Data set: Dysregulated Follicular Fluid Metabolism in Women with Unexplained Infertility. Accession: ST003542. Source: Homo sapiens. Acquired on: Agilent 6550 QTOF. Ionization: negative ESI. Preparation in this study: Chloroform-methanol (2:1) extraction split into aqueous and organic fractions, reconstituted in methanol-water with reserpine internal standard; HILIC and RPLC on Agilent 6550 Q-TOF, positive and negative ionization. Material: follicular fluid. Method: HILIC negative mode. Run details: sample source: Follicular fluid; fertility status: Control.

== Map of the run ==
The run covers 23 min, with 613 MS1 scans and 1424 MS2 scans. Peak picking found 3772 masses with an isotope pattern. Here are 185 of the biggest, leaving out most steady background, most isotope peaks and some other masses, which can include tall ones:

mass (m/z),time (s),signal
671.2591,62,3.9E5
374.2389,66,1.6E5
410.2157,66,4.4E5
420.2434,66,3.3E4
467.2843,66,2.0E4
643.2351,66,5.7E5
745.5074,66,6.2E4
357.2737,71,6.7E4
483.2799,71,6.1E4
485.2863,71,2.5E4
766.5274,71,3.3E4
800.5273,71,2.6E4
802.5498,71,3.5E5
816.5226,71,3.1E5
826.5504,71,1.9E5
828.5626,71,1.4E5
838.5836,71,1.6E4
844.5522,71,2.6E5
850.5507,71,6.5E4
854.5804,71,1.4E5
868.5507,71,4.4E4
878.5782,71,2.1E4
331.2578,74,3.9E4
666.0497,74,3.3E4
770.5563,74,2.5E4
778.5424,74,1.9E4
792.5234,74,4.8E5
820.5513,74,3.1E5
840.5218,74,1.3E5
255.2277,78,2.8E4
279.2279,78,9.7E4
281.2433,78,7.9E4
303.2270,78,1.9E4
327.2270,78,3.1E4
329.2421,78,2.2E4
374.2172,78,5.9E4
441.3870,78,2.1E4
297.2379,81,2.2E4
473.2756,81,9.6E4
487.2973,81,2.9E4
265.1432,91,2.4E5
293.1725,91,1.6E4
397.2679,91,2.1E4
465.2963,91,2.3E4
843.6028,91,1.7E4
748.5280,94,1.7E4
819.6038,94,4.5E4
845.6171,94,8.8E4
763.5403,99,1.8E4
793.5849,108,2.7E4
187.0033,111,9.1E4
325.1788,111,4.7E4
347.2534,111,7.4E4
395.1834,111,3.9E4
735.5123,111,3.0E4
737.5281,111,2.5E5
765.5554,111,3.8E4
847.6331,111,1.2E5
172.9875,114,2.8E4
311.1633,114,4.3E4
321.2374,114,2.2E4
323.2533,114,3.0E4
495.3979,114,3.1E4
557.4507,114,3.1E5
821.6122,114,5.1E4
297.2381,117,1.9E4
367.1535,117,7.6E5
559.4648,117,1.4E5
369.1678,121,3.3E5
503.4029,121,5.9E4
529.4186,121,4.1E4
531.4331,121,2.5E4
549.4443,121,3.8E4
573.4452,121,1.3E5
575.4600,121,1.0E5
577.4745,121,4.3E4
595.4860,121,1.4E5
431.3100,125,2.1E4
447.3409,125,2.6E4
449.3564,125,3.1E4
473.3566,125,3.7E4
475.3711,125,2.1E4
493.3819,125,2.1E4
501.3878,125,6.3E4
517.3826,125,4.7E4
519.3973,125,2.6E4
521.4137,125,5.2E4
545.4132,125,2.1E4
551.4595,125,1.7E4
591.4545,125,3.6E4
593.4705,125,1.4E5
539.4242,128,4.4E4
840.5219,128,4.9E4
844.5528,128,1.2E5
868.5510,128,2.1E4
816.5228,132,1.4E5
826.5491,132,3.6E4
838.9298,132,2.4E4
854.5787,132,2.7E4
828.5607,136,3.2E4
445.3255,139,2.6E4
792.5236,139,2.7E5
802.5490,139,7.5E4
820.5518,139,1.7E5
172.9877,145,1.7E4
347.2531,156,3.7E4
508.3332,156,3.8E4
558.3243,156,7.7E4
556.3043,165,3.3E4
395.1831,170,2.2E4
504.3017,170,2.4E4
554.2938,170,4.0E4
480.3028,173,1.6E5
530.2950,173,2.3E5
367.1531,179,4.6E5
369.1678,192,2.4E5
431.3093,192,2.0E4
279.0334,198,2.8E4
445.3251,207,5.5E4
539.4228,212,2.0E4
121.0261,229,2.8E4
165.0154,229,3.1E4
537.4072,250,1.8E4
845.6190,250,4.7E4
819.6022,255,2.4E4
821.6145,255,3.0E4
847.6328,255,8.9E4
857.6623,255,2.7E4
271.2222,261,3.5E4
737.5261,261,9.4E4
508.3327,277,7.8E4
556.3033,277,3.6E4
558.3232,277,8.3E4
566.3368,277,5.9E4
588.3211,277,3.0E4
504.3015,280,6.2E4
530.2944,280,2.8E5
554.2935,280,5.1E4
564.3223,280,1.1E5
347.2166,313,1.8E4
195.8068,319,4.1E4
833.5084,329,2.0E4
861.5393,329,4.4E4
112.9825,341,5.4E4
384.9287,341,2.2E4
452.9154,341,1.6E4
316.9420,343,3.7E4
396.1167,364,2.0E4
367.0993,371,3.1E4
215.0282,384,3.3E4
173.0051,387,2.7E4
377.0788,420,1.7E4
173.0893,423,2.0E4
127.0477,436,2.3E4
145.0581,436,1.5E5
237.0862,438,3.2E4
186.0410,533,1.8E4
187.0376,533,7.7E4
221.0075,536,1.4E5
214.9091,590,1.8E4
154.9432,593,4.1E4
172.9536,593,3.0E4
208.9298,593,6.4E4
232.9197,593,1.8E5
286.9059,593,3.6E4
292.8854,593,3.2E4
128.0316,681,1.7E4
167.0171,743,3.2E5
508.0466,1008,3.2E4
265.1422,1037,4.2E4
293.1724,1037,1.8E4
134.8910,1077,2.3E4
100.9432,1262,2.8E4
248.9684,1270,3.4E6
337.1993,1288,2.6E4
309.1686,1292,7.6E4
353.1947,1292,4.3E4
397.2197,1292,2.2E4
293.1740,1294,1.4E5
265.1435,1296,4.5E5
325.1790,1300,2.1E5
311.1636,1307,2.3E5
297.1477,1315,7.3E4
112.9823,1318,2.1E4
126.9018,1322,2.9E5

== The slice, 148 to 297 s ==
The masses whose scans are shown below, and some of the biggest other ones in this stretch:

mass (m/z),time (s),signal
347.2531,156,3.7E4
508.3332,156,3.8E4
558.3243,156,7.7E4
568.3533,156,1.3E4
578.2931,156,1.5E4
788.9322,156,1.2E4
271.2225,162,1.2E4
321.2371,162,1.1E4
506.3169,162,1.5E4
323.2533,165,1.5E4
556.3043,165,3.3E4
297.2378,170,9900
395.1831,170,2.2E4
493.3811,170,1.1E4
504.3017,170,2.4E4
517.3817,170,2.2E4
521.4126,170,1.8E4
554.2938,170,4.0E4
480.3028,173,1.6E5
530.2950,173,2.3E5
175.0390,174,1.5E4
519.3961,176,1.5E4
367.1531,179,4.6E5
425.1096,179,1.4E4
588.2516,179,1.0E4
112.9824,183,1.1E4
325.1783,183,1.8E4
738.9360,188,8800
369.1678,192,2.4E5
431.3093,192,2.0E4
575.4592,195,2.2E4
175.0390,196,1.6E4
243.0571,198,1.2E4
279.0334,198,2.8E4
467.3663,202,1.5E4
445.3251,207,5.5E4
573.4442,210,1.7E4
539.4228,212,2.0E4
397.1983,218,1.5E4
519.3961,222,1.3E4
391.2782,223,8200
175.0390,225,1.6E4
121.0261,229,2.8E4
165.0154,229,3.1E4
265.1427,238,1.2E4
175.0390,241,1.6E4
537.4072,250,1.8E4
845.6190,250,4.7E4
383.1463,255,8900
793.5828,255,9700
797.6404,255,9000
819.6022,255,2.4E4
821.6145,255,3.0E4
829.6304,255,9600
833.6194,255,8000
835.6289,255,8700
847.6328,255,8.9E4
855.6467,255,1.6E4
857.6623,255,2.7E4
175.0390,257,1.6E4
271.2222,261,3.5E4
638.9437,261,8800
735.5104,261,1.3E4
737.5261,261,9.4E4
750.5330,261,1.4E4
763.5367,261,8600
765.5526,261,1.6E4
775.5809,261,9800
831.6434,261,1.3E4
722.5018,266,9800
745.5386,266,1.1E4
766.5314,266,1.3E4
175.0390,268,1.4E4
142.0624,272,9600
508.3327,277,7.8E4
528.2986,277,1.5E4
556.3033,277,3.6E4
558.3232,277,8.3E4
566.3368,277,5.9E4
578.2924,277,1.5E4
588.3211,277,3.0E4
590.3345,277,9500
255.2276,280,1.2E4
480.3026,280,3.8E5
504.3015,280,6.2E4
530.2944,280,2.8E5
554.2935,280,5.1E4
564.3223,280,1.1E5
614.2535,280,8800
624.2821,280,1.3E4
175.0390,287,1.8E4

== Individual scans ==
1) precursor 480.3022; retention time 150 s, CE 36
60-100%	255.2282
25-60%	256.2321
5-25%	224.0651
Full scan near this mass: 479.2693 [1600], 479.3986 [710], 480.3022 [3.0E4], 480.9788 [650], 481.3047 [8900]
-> The ion is C30H43NO2P-. Possibly formed in the source. Some main peaks are unassigned, so the spectrum may be mixed.

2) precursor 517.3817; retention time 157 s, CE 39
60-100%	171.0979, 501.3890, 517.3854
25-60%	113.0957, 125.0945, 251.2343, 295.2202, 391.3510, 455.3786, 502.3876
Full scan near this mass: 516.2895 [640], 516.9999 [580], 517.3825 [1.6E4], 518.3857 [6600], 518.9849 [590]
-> No confident formula. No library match.

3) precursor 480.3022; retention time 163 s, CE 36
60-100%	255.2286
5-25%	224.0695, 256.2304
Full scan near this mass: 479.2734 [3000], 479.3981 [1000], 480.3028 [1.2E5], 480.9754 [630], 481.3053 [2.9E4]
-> Tentative composition C23H47NO7P-. Some main peaks are unassigned, so the spectrum may be mixed.

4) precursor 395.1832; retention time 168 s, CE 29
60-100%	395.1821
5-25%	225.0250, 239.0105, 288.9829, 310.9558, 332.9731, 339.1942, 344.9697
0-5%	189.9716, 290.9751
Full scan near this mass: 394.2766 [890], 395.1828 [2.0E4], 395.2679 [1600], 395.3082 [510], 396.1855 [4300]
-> Tentative composition C24H27O5-.

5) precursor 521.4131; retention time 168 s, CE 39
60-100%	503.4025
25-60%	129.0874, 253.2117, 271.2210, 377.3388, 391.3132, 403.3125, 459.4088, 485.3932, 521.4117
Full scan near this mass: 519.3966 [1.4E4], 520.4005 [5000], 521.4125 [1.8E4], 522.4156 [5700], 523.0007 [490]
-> Precursor loses H2O to 503.4025, 2 H2O to 485.3932. No confident formula. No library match.

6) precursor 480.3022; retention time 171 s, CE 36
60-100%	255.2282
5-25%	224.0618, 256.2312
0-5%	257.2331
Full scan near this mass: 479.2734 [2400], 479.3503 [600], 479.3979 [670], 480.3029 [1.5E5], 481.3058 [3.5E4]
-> Tentative composition C23H47NO7P-. Some main peaks are unassigned, so the spectrum may be mixed.

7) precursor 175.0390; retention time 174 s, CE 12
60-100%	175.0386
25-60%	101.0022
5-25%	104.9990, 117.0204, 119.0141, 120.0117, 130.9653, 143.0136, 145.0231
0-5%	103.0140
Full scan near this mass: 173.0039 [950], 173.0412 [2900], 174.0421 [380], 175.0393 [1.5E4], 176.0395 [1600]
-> Tentative composition C10H7O3-. A better scan would help confirm this.

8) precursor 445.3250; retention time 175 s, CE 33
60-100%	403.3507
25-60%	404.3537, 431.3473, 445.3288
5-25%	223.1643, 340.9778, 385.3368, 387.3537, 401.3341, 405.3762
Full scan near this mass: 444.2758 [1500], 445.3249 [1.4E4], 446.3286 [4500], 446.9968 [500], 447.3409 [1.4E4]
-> Precursor loses CO2 to 401.3341. No confident formula. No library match.

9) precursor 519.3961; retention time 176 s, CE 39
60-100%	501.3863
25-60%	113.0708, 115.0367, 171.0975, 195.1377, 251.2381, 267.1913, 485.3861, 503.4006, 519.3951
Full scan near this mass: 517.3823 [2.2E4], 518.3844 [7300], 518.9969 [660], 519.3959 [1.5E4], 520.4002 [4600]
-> Precursor loses H2O to 501.3863. By mass alone: 113.0708 C5H9N2O-. No confident formula. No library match.

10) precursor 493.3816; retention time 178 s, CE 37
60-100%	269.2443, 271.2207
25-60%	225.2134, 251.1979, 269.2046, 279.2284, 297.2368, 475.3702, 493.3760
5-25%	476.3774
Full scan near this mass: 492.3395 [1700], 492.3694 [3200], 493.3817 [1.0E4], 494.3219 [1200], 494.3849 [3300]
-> Precursor loses H2O to 475.3702. No confident formula. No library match.

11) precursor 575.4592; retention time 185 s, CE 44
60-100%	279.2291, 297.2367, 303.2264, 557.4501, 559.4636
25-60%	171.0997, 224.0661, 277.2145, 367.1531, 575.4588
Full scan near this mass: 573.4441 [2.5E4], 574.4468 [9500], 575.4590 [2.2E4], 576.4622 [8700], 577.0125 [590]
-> Precursor loses H2O to 557.4501. No confident formula. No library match.

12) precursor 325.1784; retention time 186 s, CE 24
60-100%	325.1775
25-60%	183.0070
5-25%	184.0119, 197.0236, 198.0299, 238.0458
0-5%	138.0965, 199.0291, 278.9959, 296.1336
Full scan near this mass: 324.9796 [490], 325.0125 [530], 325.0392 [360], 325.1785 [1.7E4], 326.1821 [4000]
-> Tentative composition C21H25O3-.

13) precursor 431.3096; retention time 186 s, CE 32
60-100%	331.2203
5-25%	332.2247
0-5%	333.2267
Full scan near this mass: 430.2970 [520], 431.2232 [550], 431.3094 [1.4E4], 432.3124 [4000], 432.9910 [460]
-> Ranked ion formulas (unconfirmed): C22H43N2O6-, score 0.21. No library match.

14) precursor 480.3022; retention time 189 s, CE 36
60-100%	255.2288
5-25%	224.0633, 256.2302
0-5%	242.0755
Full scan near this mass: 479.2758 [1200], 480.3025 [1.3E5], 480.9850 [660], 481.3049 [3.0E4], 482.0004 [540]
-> Tentative composition C23H47NO7P-. Some main peaks are unassigned, so the spectrum may be mixed.

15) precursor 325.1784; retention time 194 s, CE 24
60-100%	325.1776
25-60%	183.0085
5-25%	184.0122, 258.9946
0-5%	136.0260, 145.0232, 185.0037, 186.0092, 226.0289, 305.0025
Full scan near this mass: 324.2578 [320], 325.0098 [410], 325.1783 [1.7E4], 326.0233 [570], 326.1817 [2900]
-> Tentative composition C21H25O3-.

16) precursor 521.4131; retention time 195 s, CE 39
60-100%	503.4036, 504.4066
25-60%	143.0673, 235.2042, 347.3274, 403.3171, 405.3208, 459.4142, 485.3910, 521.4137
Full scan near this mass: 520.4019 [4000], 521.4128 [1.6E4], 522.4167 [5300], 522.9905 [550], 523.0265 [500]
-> Precursor loses H2O to 503.4036, 2 H2O to 485.3910. No confident formula. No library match.

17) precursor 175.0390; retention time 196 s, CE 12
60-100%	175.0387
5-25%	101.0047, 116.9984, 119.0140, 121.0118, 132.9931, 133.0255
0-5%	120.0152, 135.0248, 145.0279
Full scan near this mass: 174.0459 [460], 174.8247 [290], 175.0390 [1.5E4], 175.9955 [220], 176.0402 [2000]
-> The ion is C10H7O3-. A better scan would help confirm this.

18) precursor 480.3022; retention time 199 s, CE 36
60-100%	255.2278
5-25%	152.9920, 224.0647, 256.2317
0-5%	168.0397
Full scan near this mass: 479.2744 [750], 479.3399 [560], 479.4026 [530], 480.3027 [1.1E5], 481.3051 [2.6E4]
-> Tentative composition C23H47NO7P-. Some main peaks are unassigned, so the spectrum may be mixed.

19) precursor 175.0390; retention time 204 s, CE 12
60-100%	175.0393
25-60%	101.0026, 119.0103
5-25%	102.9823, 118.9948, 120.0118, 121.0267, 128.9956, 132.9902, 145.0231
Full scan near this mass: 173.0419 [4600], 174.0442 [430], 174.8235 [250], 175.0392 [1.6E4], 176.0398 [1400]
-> The ion is C10H7O3-. A better scan would help confirm this.

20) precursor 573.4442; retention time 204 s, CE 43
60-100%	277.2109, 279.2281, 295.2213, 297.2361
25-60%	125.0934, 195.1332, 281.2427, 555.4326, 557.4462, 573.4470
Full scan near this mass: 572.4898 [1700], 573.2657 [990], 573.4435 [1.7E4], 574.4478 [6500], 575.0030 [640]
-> Precursor loses H2O to 555.4326. No confident formula. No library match.

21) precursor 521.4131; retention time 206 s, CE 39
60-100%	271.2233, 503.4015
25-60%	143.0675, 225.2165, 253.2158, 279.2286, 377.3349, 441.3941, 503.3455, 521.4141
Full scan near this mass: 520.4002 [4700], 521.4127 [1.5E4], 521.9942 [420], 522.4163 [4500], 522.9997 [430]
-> Precursor loses H2O to 503.4015. No confident formula. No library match.

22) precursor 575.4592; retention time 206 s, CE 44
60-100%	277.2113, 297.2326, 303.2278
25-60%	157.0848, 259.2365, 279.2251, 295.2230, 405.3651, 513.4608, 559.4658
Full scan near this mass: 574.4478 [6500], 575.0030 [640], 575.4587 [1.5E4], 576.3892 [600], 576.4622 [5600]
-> Ranked ion formulas (unconfirmed): C31H63N2O7-, score 0.27. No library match.

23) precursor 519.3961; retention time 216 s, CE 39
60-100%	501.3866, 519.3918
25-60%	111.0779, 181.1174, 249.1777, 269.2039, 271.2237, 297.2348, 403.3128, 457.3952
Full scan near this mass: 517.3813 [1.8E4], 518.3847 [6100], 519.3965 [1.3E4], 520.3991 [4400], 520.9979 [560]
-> Precursor loses H2O to 501.3866. No confident formula. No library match.

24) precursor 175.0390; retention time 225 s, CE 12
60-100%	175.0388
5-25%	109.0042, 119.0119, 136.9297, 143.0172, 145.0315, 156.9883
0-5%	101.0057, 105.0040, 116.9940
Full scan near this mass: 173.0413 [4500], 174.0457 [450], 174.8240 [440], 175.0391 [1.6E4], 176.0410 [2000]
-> Tentative composition C10H7O3-.

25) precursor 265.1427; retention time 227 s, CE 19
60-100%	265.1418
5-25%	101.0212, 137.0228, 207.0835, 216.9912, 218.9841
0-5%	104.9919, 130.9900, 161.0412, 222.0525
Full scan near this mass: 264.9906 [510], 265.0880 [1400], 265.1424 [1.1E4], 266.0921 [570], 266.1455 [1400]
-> Tentative composition C15H21O4-. A better scan would help confirm this.

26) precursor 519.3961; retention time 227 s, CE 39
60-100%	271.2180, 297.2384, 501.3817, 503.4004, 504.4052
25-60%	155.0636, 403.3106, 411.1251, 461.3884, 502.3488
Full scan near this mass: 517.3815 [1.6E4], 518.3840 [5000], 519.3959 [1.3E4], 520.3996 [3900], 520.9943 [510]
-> Ranked ion formulas (unconfirmed): C31H55N2O2S-, score 0.46. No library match.

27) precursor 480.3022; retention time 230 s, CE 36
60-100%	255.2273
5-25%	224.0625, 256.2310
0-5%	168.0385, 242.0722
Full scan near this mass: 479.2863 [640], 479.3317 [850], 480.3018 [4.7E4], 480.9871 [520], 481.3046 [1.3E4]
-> Tentative composition C23H47NO7P-. Some main peaks are unassigned, so the spectrum may be mixed.

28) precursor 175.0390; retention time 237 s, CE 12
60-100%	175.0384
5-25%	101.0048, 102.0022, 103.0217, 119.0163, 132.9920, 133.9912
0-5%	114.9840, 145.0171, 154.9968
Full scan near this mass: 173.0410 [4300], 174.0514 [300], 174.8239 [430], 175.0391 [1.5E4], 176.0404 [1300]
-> Probably not a sample metabolite as such: calcium adduct ion, CaC4H11N2O3-.

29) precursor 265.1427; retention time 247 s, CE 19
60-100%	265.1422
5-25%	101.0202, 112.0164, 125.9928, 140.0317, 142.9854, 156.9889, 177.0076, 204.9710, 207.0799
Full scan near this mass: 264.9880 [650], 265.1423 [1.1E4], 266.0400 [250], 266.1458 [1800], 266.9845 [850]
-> Tentative composition C15H21O4-.

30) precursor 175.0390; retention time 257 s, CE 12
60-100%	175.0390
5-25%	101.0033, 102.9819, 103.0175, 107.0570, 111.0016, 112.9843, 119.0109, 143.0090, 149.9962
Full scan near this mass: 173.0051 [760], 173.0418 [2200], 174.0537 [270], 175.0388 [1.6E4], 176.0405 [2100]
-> Probably not a sample metabolite as such: calcium adduct ion, CaC4H11N2O3-. A better scan would help confirm this.

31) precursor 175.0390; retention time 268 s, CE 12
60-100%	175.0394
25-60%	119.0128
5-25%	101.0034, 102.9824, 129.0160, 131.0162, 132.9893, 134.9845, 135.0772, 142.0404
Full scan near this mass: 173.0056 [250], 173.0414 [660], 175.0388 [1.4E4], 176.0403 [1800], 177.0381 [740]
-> Probably not a sample metabolite as such: calcium adduct ion, CaC4H11N2O3-. A better scan would help confirm this.

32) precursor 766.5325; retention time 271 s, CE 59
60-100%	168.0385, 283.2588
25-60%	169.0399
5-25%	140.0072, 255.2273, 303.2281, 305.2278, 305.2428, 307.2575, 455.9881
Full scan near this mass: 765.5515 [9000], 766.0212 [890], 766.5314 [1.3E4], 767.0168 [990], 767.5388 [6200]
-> Tentative composition C43H77NO8P-. Some main peaks are unassigned, so the spectrum may be mixed.

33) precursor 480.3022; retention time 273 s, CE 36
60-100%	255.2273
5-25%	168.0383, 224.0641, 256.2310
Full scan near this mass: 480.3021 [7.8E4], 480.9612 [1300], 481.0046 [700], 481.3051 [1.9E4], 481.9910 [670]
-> Tentative composition C23H47NO7P-. Some main peaks are unassigned, so the spectrum may be mixed.

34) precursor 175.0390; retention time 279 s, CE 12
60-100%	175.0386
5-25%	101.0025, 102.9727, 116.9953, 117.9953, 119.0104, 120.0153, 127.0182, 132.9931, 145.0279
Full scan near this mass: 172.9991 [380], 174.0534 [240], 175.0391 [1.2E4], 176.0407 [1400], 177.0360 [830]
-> Tentative composition C10H7O3-.

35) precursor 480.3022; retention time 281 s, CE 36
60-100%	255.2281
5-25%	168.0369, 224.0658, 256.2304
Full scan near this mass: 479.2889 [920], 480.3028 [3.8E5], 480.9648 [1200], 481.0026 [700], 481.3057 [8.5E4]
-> Tentative composition C23H47NO7P-. Some main peaks are unassigned, so the spectrum may be mixed.

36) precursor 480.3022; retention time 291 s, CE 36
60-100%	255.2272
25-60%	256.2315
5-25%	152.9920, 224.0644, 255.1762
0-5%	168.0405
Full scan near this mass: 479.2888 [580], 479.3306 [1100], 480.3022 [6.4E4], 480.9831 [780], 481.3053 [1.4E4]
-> Tentative composition C23H47NO7P-.

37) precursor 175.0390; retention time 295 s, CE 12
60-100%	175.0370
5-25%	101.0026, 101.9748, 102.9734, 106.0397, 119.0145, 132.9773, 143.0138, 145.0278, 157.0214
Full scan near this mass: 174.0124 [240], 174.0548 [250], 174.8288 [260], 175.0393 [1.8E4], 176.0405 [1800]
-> Precursor loses CH2O to 145.0278, CH4O to 143.0138. By mass alone: 106.0397 C5H4N3-. No confident formula. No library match.

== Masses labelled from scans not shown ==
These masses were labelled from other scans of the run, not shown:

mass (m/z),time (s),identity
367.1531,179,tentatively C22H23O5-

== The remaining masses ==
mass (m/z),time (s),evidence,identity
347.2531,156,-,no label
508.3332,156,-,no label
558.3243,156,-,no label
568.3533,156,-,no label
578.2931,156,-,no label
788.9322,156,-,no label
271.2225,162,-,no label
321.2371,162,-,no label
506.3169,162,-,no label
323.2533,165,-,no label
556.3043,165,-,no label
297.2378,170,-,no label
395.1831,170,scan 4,tentatively C24H27O5-
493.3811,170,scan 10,no label
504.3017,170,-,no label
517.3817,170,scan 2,no label
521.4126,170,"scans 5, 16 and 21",no label
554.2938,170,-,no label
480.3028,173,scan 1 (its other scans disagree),probably C30H43NO2P- (the spectrum may be mixed)
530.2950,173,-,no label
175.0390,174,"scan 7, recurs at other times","tentatively C10H7O3- (perhaps background, or a peak's tail)"
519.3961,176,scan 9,no label
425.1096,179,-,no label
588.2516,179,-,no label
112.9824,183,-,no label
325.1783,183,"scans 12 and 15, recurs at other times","tentatively C21H25O3- (perhaps background, or a peak's tail)"
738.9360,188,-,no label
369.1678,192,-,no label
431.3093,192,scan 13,no label
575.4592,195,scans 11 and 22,no label
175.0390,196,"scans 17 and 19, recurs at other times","probably C10H7O3- (perhaps background, or a peak's tail)"
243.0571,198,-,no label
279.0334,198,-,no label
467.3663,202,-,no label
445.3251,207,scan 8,no label
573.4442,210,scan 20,no label
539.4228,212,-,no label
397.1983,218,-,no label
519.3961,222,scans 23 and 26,no label
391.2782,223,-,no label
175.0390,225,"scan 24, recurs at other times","tentatively C10H7O3- (perhaps background, or a peak's tail)"
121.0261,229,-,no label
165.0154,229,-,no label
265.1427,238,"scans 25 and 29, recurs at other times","tentatively C15H21O4- (perhaps background, or a peak's tail)"
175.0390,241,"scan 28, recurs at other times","probably a calcium adduct ion (perhaps background, or a peak's tail)"
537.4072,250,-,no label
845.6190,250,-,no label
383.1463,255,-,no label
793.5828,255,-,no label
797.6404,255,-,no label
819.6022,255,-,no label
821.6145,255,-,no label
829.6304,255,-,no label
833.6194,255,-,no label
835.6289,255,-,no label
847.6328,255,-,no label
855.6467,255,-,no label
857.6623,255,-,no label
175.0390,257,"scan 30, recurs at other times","probably a calcium adduct ion (perhaps background, or a peak's tail)"
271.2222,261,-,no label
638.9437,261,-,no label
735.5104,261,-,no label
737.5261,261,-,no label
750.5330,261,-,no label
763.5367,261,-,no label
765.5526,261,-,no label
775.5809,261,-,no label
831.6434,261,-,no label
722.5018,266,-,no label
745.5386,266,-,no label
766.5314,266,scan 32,tentatively C43H77NO8P- (the spectrum may be mixed)
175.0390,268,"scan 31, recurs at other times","probably a calcium adduct ion (perhaps background, or a peak's tail)"
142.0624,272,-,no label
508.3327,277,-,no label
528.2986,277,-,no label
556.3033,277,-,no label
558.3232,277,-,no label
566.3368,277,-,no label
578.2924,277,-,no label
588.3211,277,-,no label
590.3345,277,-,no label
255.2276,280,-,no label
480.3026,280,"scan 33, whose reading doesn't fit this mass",no label
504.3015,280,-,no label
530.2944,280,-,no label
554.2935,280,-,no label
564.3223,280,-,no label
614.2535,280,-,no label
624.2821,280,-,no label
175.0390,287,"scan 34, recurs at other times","tentatively C10H7O3- (perhaps background, or a peak's tail)"